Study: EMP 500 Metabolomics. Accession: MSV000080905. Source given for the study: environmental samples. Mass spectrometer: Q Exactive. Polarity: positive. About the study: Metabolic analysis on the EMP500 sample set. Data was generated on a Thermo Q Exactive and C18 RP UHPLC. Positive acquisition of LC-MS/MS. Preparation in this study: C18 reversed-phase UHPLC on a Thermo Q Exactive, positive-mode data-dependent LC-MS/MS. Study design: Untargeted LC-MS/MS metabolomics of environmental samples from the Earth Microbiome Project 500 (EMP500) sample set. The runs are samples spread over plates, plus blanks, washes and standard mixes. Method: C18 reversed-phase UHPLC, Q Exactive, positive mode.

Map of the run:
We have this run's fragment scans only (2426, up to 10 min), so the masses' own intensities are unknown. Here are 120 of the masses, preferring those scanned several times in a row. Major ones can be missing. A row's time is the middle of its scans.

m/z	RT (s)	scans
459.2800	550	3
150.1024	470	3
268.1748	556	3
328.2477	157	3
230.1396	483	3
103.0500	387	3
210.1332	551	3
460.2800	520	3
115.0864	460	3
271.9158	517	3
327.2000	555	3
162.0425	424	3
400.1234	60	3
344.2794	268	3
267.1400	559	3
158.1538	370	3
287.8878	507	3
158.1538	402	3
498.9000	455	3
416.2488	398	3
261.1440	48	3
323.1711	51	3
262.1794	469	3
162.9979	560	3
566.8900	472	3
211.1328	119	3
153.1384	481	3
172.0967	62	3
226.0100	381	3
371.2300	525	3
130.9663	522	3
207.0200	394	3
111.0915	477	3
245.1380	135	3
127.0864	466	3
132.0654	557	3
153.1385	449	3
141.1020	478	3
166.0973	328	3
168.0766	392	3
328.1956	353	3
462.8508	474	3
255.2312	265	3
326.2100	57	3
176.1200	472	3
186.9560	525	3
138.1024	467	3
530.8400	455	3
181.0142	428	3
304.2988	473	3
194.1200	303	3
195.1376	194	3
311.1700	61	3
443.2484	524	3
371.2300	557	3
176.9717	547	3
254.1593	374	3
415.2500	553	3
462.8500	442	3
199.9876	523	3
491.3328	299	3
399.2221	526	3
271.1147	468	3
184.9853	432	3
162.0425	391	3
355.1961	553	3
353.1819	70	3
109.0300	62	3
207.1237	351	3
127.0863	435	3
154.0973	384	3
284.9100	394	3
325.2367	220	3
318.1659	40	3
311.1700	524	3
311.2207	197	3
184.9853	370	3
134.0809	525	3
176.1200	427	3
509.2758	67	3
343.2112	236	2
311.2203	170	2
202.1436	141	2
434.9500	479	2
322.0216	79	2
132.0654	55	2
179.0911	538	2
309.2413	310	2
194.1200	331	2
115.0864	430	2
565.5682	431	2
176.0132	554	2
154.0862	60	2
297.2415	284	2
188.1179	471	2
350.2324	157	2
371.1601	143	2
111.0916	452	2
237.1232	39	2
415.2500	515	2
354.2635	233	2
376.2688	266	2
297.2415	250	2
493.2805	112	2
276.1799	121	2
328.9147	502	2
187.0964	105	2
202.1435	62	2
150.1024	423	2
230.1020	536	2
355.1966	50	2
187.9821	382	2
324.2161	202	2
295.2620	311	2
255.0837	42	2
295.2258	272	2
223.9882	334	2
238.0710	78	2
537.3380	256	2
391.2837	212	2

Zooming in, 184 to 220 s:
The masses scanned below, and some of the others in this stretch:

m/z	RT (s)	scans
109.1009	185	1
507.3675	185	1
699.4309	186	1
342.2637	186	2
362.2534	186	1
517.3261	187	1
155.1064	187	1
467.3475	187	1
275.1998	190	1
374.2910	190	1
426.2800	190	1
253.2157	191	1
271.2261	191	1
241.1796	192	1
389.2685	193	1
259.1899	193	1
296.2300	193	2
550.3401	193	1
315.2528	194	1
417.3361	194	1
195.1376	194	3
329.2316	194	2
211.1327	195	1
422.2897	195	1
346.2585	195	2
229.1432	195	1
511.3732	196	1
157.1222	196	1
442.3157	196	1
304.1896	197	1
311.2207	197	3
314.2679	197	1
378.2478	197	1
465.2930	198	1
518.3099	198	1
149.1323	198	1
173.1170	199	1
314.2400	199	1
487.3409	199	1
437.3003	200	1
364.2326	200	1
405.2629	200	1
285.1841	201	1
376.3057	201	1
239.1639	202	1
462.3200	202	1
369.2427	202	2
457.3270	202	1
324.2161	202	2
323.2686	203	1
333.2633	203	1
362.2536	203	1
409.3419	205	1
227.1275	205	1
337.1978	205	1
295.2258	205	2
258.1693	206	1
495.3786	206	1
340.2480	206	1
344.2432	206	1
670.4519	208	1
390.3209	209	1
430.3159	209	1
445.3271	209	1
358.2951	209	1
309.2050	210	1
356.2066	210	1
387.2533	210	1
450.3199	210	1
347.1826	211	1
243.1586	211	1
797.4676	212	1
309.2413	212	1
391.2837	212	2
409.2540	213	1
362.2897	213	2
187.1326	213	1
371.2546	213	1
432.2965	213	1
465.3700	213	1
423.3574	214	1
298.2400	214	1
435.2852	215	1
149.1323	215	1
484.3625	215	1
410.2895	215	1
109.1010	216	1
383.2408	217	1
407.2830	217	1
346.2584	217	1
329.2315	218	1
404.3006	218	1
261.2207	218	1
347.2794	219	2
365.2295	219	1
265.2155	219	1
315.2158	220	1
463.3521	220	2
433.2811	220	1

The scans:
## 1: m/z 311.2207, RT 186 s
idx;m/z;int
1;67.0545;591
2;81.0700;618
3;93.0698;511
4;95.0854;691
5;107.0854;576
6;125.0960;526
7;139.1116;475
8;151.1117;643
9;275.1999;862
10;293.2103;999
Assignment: Composition C18H31O4+; not identified further. Likely class: Fatty Acyls.
Peaks: m/z 293.2103 C18H29O3+ (H2O lost) | m/z 275.1999 C18H27O2+ (2 H2O lost) | m/z 151.1117 C10H15O+ | m/z 139.1116 C9H15O+ | m/z 125.0960 C8H13O+ | m/z 107.0854 C8H11+ | m/z 95.0854 C7H11+ | m/z 93.0698 C7H9+ | m/z 81.0700 C6H9+ | m/z 67.0545 C5H7+

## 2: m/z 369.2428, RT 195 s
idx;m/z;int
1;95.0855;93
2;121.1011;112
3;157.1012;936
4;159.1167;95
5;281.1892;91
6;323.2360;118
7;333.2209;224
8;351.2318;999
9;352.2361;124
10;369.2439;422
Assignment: Composition C24H33O3+; not identified further. Likely class: Steroids and steroid derivatives. Possibly formed in the source.
Peaks: m/z 369.2439 precursor | m/z 351.2318 C24H31O2+ (H2O lost) | m/z 333.2209 C24H29O+ (2 H2O lost) | m/z 323.2360 C23H31O+ (CH2O2 lost) | m/z 281.1892 C20H25O+ (C4H8O2 lost) | m/z 159.1167 C12H15+ | m/z 157.1012 C12H13+ | m/z 121.1011 C9H13+ | m/z 95.0855 C7H11+

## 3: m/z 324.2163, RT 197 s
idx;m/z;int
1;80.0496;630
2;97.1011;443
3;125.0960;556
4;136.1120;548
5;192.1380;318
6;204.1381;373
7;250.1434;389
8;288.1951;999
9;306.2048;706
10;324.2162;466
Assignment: Composition C18H30NO4+; not identified further.
Peaks: m/z 324.2162 precursor | m/z 306.2048 C18H28NO3+ (H2O lost) | m/z 288.1951 C18H26NO2+ (2 H2O lost) | m/z 250.1434 C14H20NO3+ (C4H10O lost) | m/z 204.1381 C13H18NO+ | m/z 192.1380 C12H18NO+ | m/z 136.1120 C9H14N+ | m/z 125.0960 C8H13O+ | m/z 97.1011 C7H13+ | m/z 80.0496 C5H6N+

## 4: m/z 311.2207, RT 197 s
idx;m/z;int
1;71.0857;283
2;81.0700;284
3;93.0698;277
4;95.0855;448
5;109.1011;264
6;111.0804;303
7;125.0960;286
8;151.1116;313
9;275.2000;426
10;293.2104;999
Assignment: Composition C18H31O4+; not identified further.
Peaks: m/z 293.2104 C18H29O3+ (H2O lost) | m/z 275.2000 C18H27O2+ (2 H2O lost) | m/z 151.1116 C10H15O+ | m/z 125.0960 C8H13O+ | m/z 111.0804 C7H11O+ | m/z 109.1011 C8H13+ | m/z 95.0855 C7H11+ | m/z 93.0698 C7H9+ | m/z 81.0700 C6H9+ | m/z 71.0857 C5H11+

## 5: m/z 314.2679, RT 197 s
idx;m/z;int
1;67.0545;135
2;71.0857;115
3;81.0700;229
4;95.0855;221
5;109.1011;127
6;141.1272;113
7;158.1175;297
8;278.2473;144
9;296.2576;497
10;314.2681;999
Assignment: Composition C18H36NO3+; not identified further.
Peaks: m/z 314.2681 precursor | m/z 296.2576 C18H34NO2+ (H2O lost) | m/z 278.2473 C18H32NO+ (2 H2O lost) | m/z 158.1175 C8H16NO2+ | m/z 141.1272 C9H17O+ | m/z 109.1011 C8H13+ | m/z 95.0855 C7H11+ | m/z 81.0700 C6H9+ | m/z 71.0857 C5H11+ | m/z 67.0545 C5H7+

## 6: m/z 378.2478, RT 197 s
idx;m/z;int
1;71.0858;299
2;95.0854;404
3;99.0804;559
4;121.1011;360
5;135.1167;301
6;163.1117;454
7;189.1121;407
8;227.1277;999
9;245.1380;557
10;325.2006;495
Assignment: Composition C18H36NO7+; not identified further. Another ion of the same compound would help confirm this.
Peaks: m/z 325.2006 C18H29O5+ (2 H2O + NH3 lost) | m/z 245.1380 C12H21O5+ | m/z 189.1121 C9H17O4+ | m/z 163.1117 C11H15O+ | m/z 135.1167 C10H15+ | m/z 121.1011 C9H13+ | m/z 99.0804 C6H11O+ | m/z 95.0854 C7H11+ | m/z 71.0858 C5H11+

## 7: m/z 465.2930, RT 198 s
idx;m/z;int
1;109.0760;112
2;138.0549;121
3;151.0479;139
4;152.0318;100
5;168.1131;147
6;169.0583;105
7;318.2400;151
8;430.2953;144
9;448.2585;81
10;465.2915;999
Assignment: Ion formula probably C23H42N2NaO6+. Another ion of the same compound would help confirm this.
Peaks: m/z 465.2915 precursor | m/z 318.2400 C18H33NNaO2+ | m/z 169.0583 C5H10N2NaO3+ | m/z 152.0318 C5H7NNaO3+ | m/z 151.0479 C5H8N2NaO2+ | m/z 138.0549 C7H8NO2+ | m/z 109.0760 C6H9N2+

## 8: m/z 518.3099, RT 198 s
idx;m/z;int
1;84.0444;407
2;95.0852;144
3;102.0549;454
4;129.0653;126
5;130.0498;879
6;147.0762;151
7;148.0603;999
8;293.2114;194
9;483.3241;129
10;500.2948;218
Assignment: Ion formula probably C29H44NO7+.
Peaks: m/z 293.2114 C18H29O3+ | m/z 148.0603 C5H10NO4+ | m/z 130.0498 C5H8NO3+ | m/z 102.0549 C4H8NO2+ | m/z 95.0852 C7H11+ | m/z 84.0444 C4H6NO+

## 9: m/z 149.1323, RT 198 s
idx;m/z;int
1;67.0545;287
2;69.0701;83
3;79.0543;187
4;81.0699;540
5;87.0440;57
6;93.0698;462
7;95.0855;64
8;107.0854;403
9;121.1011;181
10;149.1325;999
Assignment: Composition C11H17+; not identified further.
Peaks: m/z 149.1325 precursor | m/z 121.1011 C9H13+ (C2H4 lost) | m/z 107.0854 C8H11+ (C3H6 lost) | m/z 95.0855 C7H11+ (C4H6 lost) | m/z 93.0698 C7H9+ (C4H8 lost) | m/z 81.0699 C6H9+ (C5H8 lost) | m/z 79.0543 C6H7+ (C5H10 lost) | m/z 69.0701 C5H9+ (C6H8 lost) | m/z 67.0545 C5H7+ (C6H10 lost)

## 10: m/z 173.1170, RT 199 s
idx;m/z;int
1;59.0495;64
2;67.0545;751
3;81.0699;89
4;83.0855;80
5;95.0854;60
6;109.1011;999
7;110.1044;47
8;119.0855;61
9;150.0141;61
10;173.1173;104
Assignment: Composition C9H17O3+; not identified further.
Peaks: m/z 173.1173 precursor | m/z 119.0855 C9H11+ (3 H2O lost) | m/z 109.1011 C8H13+ (CH2O2 + H2O lost) | m/z 95.0854 C7H11+ (C2H6O3 lost) | m/z 83.0855 C6H11+ (C3H6O3 lost) | m/z 81.0699 C6H9+ (C3H8O3 lost) | m/z 67.0545 C5H7+ | m/z 59.0495 C3H7O+

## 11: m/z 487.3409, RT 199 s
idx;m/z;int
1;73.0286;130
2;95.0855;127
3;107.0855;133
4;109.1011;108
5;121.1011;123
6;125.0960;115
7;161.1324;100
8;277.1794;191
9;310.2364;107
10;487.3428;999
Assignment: By mass alone: 161.1324 C12H17+, 121.1011 C9H13+, 109.1011 C8H13+, 107.0855 C8H11+, 95.0855 C7H11+, 73.0286 C3H5O2+.

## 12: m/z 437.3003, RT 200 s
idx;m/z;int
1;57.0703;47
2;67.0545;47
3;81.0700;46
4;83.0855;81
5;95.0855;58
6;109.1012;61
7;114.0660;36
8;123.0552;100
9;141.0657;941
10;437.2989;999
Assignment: Best formula C24H40N2O5 as [M+H]+; not identified further.
Peaks: m/z 437.2989 precursor | m/z 141.0657 C6H9N2O2+ | m/z 123.0552 C6H7N2O+ | m/z 109.1012 C8H13+ | m/z 95.0855 C7H11+ | m/z 83.0855 C6H11+ | m/z 81.0700 C6H9+ | m/z 67.0545 C5H7+ | m/z 57.0703 C4H9+

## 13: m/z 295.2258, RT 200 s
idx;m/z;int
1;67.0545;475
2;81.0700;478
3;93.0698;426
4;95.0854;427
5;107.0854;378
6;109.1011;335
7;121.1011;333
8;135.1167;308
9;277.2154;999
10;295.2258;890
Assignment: Composition C18H31O3+; not identified further.
Peaks: m/z 295.2258 precursor | m/z 277.2154 C18H29O2+ (H2O lost) | m/z 135.1167 C10H15+ | m/z 121.1011 C9H13+ | m/z 109.1011 C8H13+ | m/z 107.0854 C8H11+ | m/z 95.0854 C7H11+ | m/z 93.0698 C7H9+ | m/z 81.0700 C6H9+ | m/z 67.0545 C5H7+

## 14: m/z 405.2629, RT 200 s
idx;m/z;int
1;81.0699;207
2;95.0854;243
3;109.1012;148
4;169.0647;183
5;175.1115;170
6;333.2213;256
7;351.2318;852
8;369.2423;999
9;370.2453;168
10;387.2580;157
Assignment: C24H37O5+; most likely C24H36O5 as [M+H]+. No structure assigned. Likely class: Steroids and steroid derivatives.
Peaks: m/z 369.2423 C24H33O3+ (2 H2O lost) | m/z 351.2318 C24H31O2+ (3 H2O lost) | m/z 333.2213 C24H29O+ | m/z 175.1115 C12H15O+ | m/z 169.0647 C12H9O+ | m/z 109.1012 C8H13+ | m/z 95.0854 C7H11+ | m/z 81.0699 C6H9+
Candidates for C24H36O5 [M+H]+, with the chance of each: 6,7-diketolithocholic acid, CC(CCC(=O)O)C1CCC2C3C(=O)C(=O)C4CC(O)CCC4(C)C3CCC12C 7% | 2beta,3beta-Dihydroxy-6-oxo-5alpha-chol-7-en-24-oic acid, CC(CCC(=O)O)C1CCC2C3=CC(=O)C4CC(O)C(O)CC4(C)C3CCC21C 4% | not listed 89%

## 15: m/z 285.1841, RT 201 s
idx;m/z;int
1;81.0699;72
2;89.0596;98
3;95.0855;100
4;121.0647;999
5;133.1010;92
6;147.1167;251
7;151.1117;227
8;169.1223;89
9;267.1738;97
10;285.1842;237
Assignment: C19H24O2, [M+H]+: Androsta-1,4-Dien-3,17-Dione or an isomer (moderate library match). CC12C=CC(=O)C=C1CCC1C2CCC2(C)C(=O)CCC12. Class: Lipids and lipid-like molecules / Steroids and steroid derivatives.
Peaks: m/z 285.1842 precursor | m/z 267.1738 C19H23O+ (H2O lost) | m/z 151.1117 C10H15O+ | m/z 147.1167 C11H15+ | m/z 133.1010 C10H13+ | m/z 121.0647 C8H9O+ | m/z 95.0855 C7H11+ | m/z 81.0699 C6H9+

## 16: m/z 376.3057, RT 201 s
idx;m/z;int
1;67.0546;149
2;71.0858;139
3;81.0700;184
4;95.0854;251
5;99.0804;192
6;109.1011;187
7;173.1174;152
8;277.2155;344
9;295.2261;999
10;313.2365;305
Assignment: C20H42NO5+; most likely C20H38O5 as [M+NH4]+. No structure assigned. Likely class: Fatty Acyls. A better scan would help confirm this.
Peaks: m/z 313.2365 C18H33O4+ | m/z 295.2261 C18H31O3+ | m/z 277.2155 C18H29O2+ | m/z 173.1174 C9H17O3+ | m/z 109.1011 C8H13+ | m/z 99.0804 C6H11O+ | m/z 95.0854 C7H11+ | m/z 81.0700 C6H9+ | m/z 71.0858 C5H11+ | m/z 67.0546 C5H7+

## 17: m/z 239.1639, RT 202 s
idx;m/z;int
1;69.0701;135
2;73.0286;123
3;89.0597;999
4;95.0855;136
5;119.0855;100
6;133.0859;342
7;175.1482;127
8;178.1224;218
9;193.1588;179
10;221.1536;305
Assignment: Composition C14H23O3+; not identified further. A better scan would help confirm this.
Peaks: m/z 221.1536 C14H21O2+ (H2O lost) | m/z 193.1588 C13H21O+ (CH2O2 lost) | m/z 175.1482 C13H19+ (CH2O2 + H2O lost) | m/z 119.0855 C9H11+ | m/z 95.0855 C7H11+ | m/z 73.0286 C3H5O2+ | m/z 69.0701 C5H9+

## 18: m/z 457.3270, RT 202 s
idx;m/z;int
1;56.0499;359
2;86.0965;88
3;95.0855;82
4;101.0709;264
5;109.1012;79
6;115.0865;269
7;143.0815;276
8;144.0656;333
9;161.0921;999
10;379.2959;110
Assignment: C24H45N2O6+; most likely C24H44N2O6 as [M+H]+. No structure assigned. Likely class: Carboxylic acids and derivatives.
Peaks: m/z 379.2959 C22H39N2O3+ (C2H6O3 lost) | m/z 161.0921 C6H13N2O3+ | m/z 144.0656 C6H10NO3+ | m/z 143.0815 C6H11N2O2+ | m/z 115.0865 C5H11N2O+ | m/z 109.1012 C8H13+ | m/z 101.0709 C4H9N2O+ | m/z 95.0855 C7H11+ | m/z 86.0965 C5H12N+ | m/z 56.0499 C3H6N+
Candidates for C24H44N2O6 [M+H]+, with the chance of each: CNC(=O)CCC(NC(=O)CCCCCCCCCCCCCCCCC(=O)O)C(=O)O 39% | CNC(=O)C(CCC(=O)O)NC(=O)CCCCCCCCCCCCCCCCC(=O)O 18% | NCC(=O)C(CCC(=O)O)NC(=O)CCCCCCCCCCCCCCCCC(=O)O 6% | not listed 37%

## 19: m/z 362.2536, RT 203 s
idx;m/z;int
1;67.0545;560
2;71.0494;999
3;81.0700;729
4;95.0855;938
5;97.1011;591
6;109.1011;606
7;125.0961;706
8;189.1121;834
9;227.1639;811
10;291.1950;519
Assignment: Ion formula probably C18H36NO6+.
Peaks: m/z 291.1950 C18H27O3+ | m/z 227.1639 C13H23O3+ | m/z 189.1121 C9H17O4+ | m/z 125.0961 C8H13O+ | m/z 109.1011 C8H13+ | m/z 97.1011 C7H13+ | m/z 95.0855 C7H11+ | m/z 81.0700 C6H9+ | m/z 71.0494 C4H7O+ | m/z 67.0545 C5H7+
Candidates for C18H32O6 [M+NH4]+, with the chance of each: delta14-9-PhytoF, CCC(O)C=CC(O)C1CC(O)C(CCCCCCCC(=O)O)O1 7% | FA 18:2+4O, CCC(O)C1CC(O)C(C=CC(O)CCCCCCCC(=O)O)O1 5% | delta14-10-PhytoF, CCC(O)C=CC1OC(C(O)CCCCCCCC(=O)O)CC1O 4% | not listed 84%

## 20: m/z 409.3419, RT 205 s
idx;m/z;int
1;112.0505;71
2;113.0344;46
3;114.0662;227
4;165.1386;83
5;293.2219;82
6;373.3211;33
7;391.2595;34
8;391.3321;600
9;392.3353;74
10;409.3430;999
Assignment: Ion formula probably C24H45N2O3+.
Peaks: m/z 409.3430 precursor | m/z 391.3321 C24H43N2O2+ (H2O lost) | m/z 373.3211 C24H41N2O+ (2 H2O lost) | m/z 293.2219 C17H29N2O2+ | m/z 165.1386 C10H17N2+ | m/z 113.0344 C4H5N2O2+

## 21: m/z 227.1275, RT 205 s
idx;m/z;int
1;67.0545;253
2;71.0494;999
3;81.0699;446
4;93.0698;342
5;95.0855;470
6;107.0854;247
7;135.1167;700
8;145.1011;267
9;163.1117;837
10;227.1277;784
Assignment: Level 3: related to the [M+H]+ ion of Dodecanedioic acid, O=C(O)CCCCCCCCCCC(=O)O, with -H4 (-4.0313 Da). Likely C12H18O4, observed as [M+H]+. The formula is firmer than the structure.
Peaks: m/z 227.1277 precursor | m/z 163.1117 C11H15O+ (CH2O2 + H2O lost) | m/z 145.1011 C11H13+ | m/z 135.1167 C10H15+ (C2H4O4 lost) | m/z 107.0854 C8H11+ | m/z 95.0855 C7H11+ | m/z 93.0698 C7H9+ | m/z 81.0699 C6H9+ | m/z 71.0494 C4H7O+ | m/z 67.0545 C5H7+

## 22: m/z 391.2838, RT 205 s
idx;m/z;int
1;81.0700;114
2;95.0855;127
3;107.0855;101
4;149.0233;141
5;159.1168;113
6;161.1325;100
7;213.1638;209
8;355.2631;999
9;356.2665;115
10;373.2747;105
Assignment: [M+H-H2O]+, C24H40O5, CC(CCC(=O)O)C1CCC2C3C(O)CC4CC(O)CCC4(C)C3CC(O)C12C, cholic acid [level 2] Alternative with the same formula: 1beta,3alpha,7alpha-Trihydroxy-5beta-cholan-24-oic Acid (CC(CCC(=O)O)C1CCC2C3C(O)CC4CC(O)CC(O)C4(C)C3CCC12C). Belongs to Lipids and lipid-like molecules > Steroids and steroid derivatives.
Peaks: m/z 373.2747 C24H37O3+ (H2O lost) | m/z 355.2631 C24H35O2+ (2 H2O lost) | m/z 213.1638 C16H21+ | m/z 161.1325 C12H17+ | m/z 159.1168 C12H15+ | m/z 107.0855 C8H11+ | m/z 95.0855 C7H11+ | m/z 81.0700 C6H9+

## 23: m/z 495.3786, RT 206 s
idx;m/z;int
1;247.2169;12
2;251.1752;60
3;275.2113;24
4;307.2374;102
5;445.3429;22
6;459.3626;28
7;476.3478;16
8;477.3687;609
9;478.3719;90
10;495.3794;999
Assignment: Composition C28H51N2O5+; not identified further.
Peaks: m/z 495.3794 precursor | m/z 477.3687 C28H49N2O4+ (H2O lost) | m/z 307.2374 C18H31N2O2+ | m/z 251.1752 C14H23N2O2+

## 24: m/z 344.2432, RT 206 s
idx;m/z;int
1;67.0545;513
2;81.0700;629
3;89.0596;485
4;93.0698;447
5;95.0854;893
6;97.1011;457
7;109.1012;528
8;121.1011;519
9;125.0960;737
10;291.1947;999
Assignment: Tentatively the lipid FA 18:3;O3 (C18H30O5, [M+NH4]+).
Peaks: m/z 291.1947 C18H27O3+ (2 H2O + NH3 lost) | m/z 125.0960 C8H13O+ | m/z 121.1011 C9H13+ | m/z 109.1012 C8H13+ | m/z 97.1011 C7H13+ | m/z 95.0854 C7H11+ | m/z 93.0698 C7H9+ | m/z 81.0700 C6H9+ | m/z 67.0545 C5H7+

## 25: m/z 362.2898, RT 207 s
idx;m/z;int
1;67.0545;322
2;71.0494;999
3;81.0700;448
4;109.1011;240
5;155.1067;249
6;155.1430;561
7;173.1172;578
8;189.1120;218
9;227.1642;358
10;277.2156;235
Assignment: Tentatively the lipid FA 19:1;O3 (C19H36O5, [M+NH4]+).
Peaks: m/z 277.2156 C18H29O2+ | m/z 189.1120 C9H17O4+ | m/z 173.1172 C9H17O3+ | m/z 155.1430 C10H19O+ | m/z 155.1067 C9H15O2+ | m/z 109.1011 C8H13+ | m/z 81.0700 C6H9+ | m/z 71.0494 C4H7O+ | m/z 67.0545 C5H7+

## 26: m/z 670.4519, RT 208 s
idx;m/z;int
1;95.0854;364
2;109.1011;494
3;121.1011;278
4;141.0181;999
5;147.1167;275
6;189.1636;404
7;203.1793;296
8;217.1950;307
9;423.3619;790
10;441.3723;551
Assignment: Ion formula probably C36H64NO10+.
Peaks: m/z 441.3723 C30H49O2+ | m/z 217.1950 C16H25+ | m/z 203.1793 C15H23+ | m/z 189.1636 C14H21+ | m/z 147.1167 C11H15+ | m/z 141.0181 C6H5O4+ | m/z 121.1011 C9H13+ | m/z 109.1011 C8H13+ | m/z 95.0854 C7H11+

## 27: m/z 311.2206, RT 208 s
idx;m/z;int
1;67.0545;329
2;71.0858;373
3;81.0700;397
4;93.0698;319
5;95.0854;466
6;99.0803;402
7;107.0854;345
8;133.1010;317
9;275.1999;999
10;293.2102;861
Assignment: Composition C18H31O4+; not identified further. Likely class: Fatty Acyls.
Peaks: m/z 293.2102 C18H29O3+ (H2O lost) | m/z 275.1999 C18H27O2+ (2 H2O lost) | m/z 133.1010 C10H13+ | m/z 107.0854 C8H11+ | m/z 99.0803 C6H11O+ | m/z 95.0854 C7H11+ | m/z 93.0698 C7H9+ | m/z 81.0700 C6H9+ | m/z 71.0858 C5H11+ | m/z 67.0545 C5H7+

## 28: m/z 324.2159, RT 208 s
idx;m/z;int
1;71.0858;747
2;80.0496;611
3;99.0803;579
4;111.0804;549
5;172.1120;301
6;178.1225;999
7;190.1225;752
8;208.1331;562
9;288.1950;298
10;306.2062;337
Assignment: Composition C18H30NO4+; not identified further.
Peaks: m/z 306.2062 C18H28NO3+ (H2O lost) | m/z 288.1950 C18H26NO2+ (2 H2O lost) | m/z 208.1331 C12H18NO2+ | m/z 190.1225 C12H16NO+ | m/z 178.1225 C11H16NO+ | m/z 172.1120 C12H14N+ | m/z 111.0804 C7H11O+ | m/z 99.0803 C6H11O+ | m/z 80.0496 C5H6N+ | m/z 71.0858 C5H11+

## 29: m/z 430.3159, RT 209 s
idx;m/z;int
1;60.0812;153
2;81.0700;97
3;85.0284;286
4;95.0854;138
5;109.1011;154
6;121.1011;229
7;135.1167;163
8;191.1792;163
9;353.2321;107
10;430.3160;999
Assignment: [M+H]+ of CAR 16:1;O2, C23H43NO6 (rule-based lipid annotation).
Peaks: m/z 430.3160 precursor | m/z 353.2321 C20H33O5+ | m/z 191.1792 C14H23+ | m/z 135.1167 C10H15+ | m/z 121.1011 C9H13+ | m/z 109.1011 C8H13+ | m/z 95.0854 C7H11+ | m/z 85.0284 C4H5O2+ | m/z 81.0700 C6H9+ | m/z 60.0812 C3H10N+

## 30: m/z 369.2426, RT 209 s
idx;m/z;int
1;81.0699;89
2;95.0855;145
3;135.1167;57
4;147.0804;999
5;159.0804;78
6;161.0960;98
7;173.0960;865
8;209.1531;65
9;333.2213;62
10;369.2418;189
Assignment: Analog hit: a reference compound | CC(CCCO)C1CCC2C3C(O)CC4=CC(=O)C=CC4(C)C3CCC12C | [M+H-H2O]+ | delta +13.9793 | +O -H2. That gives C24H33O3+. Most simply CH2 oxidized to a carbonyl, position undetermined. The link is tentative.
Peaks: m/z 369.2418 precursor | m/z 173.0960 C12H13O+ | m/z 161.0960 C11H13O+ | m/z 159.0804 C11H11O+ | m/z 147.0804 C10H11O+ | m/z 135.1167 C10H15+ | m/z 95.0855 C7H11+

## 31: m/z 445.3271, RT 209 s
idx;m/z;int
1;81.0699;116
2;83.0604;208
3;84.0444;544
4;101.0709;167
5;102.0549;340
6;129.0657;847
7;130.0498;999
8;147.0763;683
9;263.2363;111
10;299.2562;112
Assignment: C23H45N2O6+; most likely C23H44N2O6 as [M+H]+. No structure assigned.
Peaks: m/z 299.2562 C18H35O3+ | m/z 263.2363 C18H31O+ | m/z 147.0763 C5H11N2O3+ | m/z 130.0498 C5H8NO3+ | m/z 129.0657 C5H9N2O2+ | m/z 102.0549 C4H8NO2+ | m/z 101.0709 C4H9N2O+ | m/z 84.0444 C4H6NO+ | m/z 83.0604 C4H7N2+ | m/z 81.0699 C6H9+

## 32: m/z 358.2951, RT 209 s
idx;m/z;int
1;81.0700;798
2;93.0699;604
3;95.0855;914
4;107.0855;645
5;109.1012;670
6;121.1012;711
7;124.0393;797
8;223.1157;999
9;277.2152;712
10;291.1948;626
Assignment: Composition C20H40NO4+; not identified further. A better scan would help confirm this.
Peaks: m/z 277.2152 C18H29O2+ | m/z 124.0393 C6H6NO2+ | m/z 121.1012 C9H13+ | m/z 109.1012 C8H13+ | m/z 107.0855 C8H11+ | m/z 95.0855 C7H11+ | m/z 93.0699 C7H9+ | m/z 81.0700 C6H9+

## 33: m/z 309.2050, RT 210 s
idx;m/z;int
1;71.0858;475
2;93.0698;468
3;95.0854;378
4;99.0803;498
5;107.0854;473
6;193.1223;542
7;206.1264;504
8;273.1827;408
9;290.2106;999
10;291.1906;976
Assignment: Appears at about the same time as scan 24, and the two masses fit one molecule, C18H30O5, as [M+NH4]+ there and [M+H-H2O]+ here. So this ion is probably C18H29O4+.
Peaks: m/z 193.1223 C12H17O2+ | m/z 107.0854 C8H11+ | m/z 99.0803 C6H11O+ | m/z 95.0854 C7H11+ | m/z 93.0698 C7H9+ | m/z 71.0858 C5H11+

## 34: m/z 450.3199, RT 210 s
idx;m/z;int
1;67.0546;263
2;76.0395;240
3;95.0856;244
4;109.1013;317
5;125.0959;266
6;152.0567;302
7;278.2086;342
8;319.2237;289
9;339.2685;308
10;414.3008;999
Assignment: Tentative: Glycoursodeoxycholic acid (C26H43NO5, [M+H]+), CC(CCC(=O)NCC(=O)O)C1CCC2C3C(O)CC4CC(O)CCC4(C)C3CCC12C, or a close isomer. The isomer glycodeoxycholic acid (CC(CCC(=O)NCC(=O)O)C1CCC2C3CCC4CC(O)CCC4(C)C3CC(O)C12C) fits about as well. (Lipids and lipid-like molecules > Steroids and steroid derivatives).
Peaks: m/z 414.3008 C26H40NO3+ (2 H2O lost) | m/z 339.2685 C24H35O+ | m/z 109.1013 C8H13+ | m/z 95.0856 C7H11+ | m/z 76.0395 C2H6NO2+ | m/z 67.0546 C5H7+

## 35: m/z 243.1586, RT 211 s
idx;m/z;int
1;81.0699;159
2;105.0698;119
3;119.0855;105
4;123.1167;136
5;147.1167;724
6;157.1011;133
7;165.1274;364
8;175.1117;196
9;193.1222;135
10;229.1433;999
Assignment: Tentatively the lipid FA 12:2;O2 methyl ester (C13H22O4, [M+H]+).
Peaks: m/z 229.1433 C12H21O4+ (CH2 lost) | m/z 193.1222 C12H17O2+ | m/z 175.1117 C12H15O+ | m/z 165.1274 C11H17O+ (C2H6O3 lost) | m/z 157.1011 C12H13+ | m/z 147.1167 C11H15+ | m/z 123.1167 C9H15+ | m/z 119.0855 C9H11+ | m/z 105.0698 C8H9+ | m/z 81.0699 C6H9+

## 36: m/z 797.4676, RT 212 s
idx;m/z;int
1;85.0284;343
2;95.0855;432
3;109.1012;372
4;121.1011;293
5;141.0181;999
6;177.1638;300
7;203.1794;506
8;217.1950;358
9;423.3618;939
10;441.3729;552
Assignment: Tentatively Soyasaponin III, CC1(C)CC(O)C2(C)CCC3(C)C(=CCC4C5(C)CCC(OC6OC(C(=O)O)C(O)C(O)C6OC6OC(CO)C(O)C(O)C6O)C(C)(CO)C5CCC43C)C2C1 or a related isomer (C42H68O14, [M+H]+).
Peaks: m/z 441.3729 C30H49O2+ | m/z 423.3618 C30H47O+ | m/z 217.1950 C16H25+ | m/z 203.1794 C15H23+ | m/z 177.1638 C13H21+ | m/z 141.0181 C6H5O4+ | m/z 121.1011 C9H13+ | m/z 109.1012 C8H13+ | m/z 95.0855 C7H11+ | m/z 85.0284 C4H5O2+
Candidates for C42H68O14 [M+H]+, with the chance of each: Soyasaponin III, CC1(C)CC(O)C2(C)CCC3(C)C(=CCC4C5(C)CCC(OC6OC(C(=O)O)C(O)C(O)C6OC6OC(CO)C(O)C(O)C6O)C(C)(CO)C5CCC43C)C2C1 29% | not listed 71%

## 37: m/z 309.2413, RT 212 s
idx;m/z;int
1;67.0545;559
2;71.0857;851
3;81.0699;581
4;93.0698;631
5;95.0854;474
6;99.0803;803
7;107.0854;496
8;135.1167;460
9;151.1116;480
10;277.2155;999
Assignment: Probably FA 18:3;O methyl ester, C19H32O3, as [M+H]+.
Peaks: m/z 277.2155 C18H29O2+ (CH4O lost) | m/z 151.1116 C10H15O+ | m/z 135.1167 C10H15+ | m/z 107.0854 C8H11+ | m/z 99.0803 C6H11O+ | m/z 95.0854 C7H11+ | m/z 93.0698 C7H9+ | m/z 81.0699 C6H9+ | m/z 71.0857 C5H11+ | m/z 67.0545 C5H7+

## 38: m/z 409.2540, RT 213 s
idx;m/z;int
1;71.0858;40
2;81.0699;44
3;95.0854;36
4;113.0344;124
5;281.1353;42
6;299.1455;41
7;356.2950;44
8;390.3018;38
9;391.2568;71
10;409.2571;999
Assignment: By mass alone: 113.0344 C4H5N2O2+, 95.0854 C7H11+, 81.0699 C6H9+, 71.0858 C5H11+.

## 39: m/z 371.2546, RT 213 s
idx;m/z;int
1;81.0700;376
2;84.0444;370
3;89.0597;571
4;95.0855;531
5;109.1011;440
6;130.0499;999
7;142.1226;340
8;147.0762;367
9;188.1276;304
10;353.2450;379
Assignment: Ion formula probably C19H35N2O5+.
Peaks: m/z 353.2450 C19H33N2O4+ (H2O lost) | m/z 188.1276 C9H18NO3+ | m/z 147.0762 C5H11N2O3+ | m/z 142.1226 C8H16NO+ | m/z 130.0499 C5H8NO3+ | m/z 109.1011 C8H13+ | m/z 95.0855 C7H11+ | m/z 84.0444 C4H6NO+ | m/z 81.0700 C6H9+

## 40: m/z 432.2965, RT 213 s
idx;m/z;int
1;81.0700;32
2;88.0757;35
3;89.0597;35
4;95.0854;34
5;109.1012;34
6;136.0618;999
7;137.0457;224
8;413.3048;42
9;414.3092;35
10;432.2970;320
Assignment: C23H38N5O3+; most likely C23H37N5O3 as [M+H]+. No structure assigned.
Peaks: m/z 432.2970 precursor | m/z 137.0457 C5H5N4O+ | m/z 136.0618 C5H6N5+
Candidates for C23H37N5O3 [M+H]+, with the chance of each: 10-(6-aminopurin-9-yl)-8-oxooctadecanoic acid, CCCCCCCCC(CC(=O)CCCCCCC(=O)O)n1cnc2c(N)ncnc21 6% | O=C(O)CCCCCCCCCCCCCCCCC(=O)Nc1ncnc2nc[nH]c12 (in silico) 6% | 9-(6-aminopurin-9-yl)-8-oxooctadecanoic acid, CCCCCCCCCC(C(=O)CCCCCCC(=O)O)n1cnc2c(N)ncnc21 3% | not listed 85%

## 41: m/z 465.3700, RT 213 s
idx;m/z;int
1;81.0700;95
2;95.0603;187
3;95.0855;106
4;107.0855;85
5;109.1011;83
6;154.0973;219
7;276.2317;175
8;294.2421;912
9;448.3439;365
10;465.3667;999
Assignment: Precursor loses NH3 to 448.3439. Ranked ion formulas (unconfirmed): C27H49N2O4+ 0.69. Under C27H49N2O4+: peaks explained: 448.3439 C27H46NO4+, 294.2421 C18H32NO2+, 276.2317 C18H30NO+, 109.1011 C8H13+, 107.0855 C8H11+, 95.0855 C7H11+, 95.0603 C5H7N2+, 81.0700 C6H9+.

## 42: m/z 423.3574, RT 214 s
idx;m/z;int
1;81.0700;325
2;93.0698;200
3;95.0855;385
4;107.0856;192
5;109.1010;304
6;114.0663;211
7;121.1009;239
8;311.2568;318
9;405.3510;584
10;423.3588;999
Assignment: By mass alone: 121.1009 C9H13+, 109.1010 C8H13+, 107.0856 C8H11+, 95.0855 C7H11+, 93.0698 C7H9+, 81.0700 C6H9+.

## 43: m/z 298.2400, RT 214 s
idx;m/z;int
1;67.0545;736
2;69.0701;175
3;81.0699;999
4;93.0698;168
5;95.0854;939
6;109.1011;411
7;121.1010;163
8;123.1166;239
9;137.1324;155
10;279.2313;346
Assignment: By mass alone: 95.0854 C7H11+, 93.0698 C7H9+, 81.0699 C6H9+, 69.0701 C5H9+, 67.0545 C5H7+.

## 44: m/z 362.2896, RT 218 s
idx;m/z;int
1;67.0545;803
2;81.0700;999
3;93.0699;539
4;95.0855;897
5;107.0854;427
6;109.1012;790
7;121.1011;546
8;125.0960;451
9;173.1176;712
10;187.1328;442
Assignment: Tentatively the lipid FA 18:1;O3 methyl ester (C19H36O5, [M+NH4]+).
Peaks: m/z 187.1328 C10H19O3+ | m/z 173.1176 C9H17O3+ | m/z 125.0960 C8H13O+ | m/z 121.1011 C9H13+ | m/z 109.1012 C8H13+ | m/z 107.0854 C8H11+ | m/z 95.0855 C7H11+ | m/z 93.0699 C7H9+ | m/z 81.0700 C6H9+ | m/z 67.0545 C5H7+

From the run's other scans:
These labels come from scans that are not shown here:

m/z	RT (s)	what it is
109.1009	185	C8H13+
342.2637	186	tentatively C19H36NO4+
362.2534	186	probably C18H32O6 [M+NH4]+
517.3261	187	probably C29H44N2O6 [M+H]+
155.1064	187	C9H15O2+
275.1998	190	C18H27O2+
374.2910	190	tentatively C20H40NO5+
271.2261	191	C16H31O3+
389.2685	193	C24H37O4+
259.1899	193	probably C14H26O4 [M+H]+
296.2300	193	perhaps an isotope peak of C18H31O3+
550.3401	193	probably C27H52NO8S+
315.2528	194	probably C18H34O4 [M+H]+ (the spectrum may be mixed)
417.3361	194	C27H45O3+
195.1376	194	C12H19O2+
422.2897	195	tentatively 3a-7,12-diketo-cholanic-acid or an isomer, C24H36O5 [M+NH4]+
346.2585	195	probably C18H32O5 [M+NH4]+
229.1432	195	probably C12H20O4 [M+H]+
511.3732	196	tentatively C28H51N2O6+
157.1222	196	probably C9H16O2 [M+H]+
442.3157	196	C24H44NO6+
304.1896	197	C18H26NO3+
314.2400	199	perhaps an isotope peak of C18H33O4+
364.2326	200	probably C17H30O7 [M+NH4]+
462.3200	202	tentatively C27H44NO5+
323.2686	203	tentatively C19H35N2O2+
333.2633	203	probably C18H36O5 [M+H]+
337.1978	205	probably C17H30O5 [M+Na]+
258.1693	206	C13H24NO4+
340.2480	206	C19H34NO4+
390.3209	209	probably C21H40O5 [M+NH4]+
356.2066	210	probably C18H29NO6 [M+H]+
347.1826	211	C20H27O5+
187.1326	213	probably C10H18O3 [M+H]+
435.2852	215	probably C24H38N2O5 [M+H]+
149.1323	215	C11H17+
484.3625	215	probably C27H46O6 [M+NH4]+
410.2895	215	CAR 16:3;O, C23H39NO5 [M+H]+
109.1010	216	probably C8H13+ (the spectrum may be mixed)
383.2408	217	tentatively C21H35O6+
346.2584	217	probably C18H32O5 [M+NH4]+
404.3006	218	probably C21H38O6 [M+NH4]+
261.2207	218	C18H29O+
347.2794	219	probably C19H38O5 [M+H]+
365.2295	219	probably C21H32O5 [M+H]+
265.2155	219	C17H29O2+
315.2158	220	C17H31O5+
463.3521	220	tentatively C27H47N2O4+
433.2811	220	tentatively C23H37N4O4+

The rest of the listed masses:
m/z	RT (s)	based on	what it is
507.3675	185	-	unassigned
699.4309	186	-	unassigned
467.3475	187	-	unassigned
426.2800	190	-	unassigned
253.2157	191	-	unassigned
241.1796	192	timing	probably [M+H-H2O]+ of the molecule that gives 259.1899 (C14H26O4)
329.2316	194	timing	probably [M+H]+ of the molecule that gives 346.2585 (C18H32O5)
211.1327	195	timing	probably [M+H-H2O]+ of the molecule that gives 229.1432 (C12H20O4)
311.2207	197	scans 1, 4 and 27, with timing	probably [M+H-H2O]+ of the molecule that gives 346.2585 (C18H32O5)
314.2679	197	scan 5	C18H36NO3+
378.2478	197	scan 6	probably C18H36NO7+
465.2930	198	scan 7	tentatively C23H42N2NaO6+
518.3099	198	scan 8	tentatively C29H44NO7+
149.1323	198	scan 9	C11H17+
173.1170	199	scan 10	C9H17O3+
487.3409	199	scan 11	unassigned
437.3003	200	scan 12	probably C24H40N2O5 [M+H]+
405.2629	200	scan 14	probably C24H36O5 [M+H]+
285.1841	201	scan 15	tentatively Androsta-1,4-Dien-3,17-Dione or an isomer, C19H24O2 [M+H]+
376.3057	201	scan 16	probably C20H38O5 [M+NH4]+
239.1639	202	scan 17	probably C14H23O3+
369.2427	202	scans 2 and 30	C24H33O3+
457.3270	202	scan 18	probably C24H44N2O6 [M+H]+
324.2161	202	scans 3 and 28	C18H30NO4+
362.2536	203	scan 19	tentatively C18H36NO6+
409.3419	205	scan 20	tentatively C24H45N2O3+
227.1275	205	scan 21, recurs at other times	probably C12H18O4 [M+H]+ (perhaps background, or a peak's tail)
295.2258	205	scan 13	C18H31O3+
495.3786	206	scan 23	C28H51N2O5+
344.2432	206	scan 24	tentatively FA 18:3;O3, C18H30O5 [M+NH4]+
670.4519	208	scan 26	tentatively C36H64NO10+
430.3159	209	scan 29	CAR 16:1;O2, C23H43NO6 [M+H]+
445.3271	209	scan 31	probably C23H44N2O6 [M+H]+
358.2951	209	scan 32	probably C20H40NO4+
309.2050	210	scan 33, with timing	probably [M+H-H2O]+ of the molecule that gives 344.2432 (tentatively FA 18:3;O3)
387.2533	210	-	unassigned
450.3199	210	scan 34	tentatively Glycoursodeoxycholic acid or an isomer, C26H43NO5 [M+H]+
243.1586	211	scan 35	tentatively FA 12:2;O2 methyl ester, C13H22O4 [M+H]+
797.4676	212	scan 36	tentatively Soyasaponin III or an isomer, C42H68O14 [M+H]+
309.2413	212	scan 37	likely FA 18:3;O methyl ester, C19H32O3 [M+H]+
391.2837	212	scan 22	putatively cholic acid or an isomer, C24H40O5 [M+H-H2O]+
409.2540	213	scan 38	unassigned
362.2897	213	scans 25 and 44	tentatively FA 19:1;O3, C19H36O5 [M+NH4]+
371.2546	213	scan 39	tentatively C19H35N2O5+
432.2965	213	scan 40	probably C23H37N5O3 [M+H]+
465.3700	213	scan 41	unassigned
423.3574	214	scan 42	unassigned
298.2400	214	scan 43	unassigned
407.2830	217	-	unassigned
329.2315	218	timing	probably [M+H]+ of the molecule that gives 346.2584 (C18H32O5)

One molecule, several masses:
- At 193 s, 2 masses probably come from one molecule, C14H26O4: 259.1899 [M+H]+ and 241.1796 [M+H-H2O]+.
- At 195 s, 3 masses probably come from one molecule, C18H32O5: 346.2585 [M+NH4]+, 329.2316 [M+H]+ and 311.2207 [M+H-H2O]+.
- At 195 s, 2 masses probably come from one molecule, C12H20O4: 229.1432 [M+H]+ and 211.1327 [M+H-H2O]+.
- At 206 s, 2 masses probably come from one molecule, tentatively FA 18:3;O3 (C18H30O5): 344.2432 [M+NH4]+ and 309.2050 [M+H-H2O]+.
- At 217 s, 2 masses probably come from one molecule, C18H32O5: 346.2584 [M+NH4]+ and 329.2315 [M+H]+.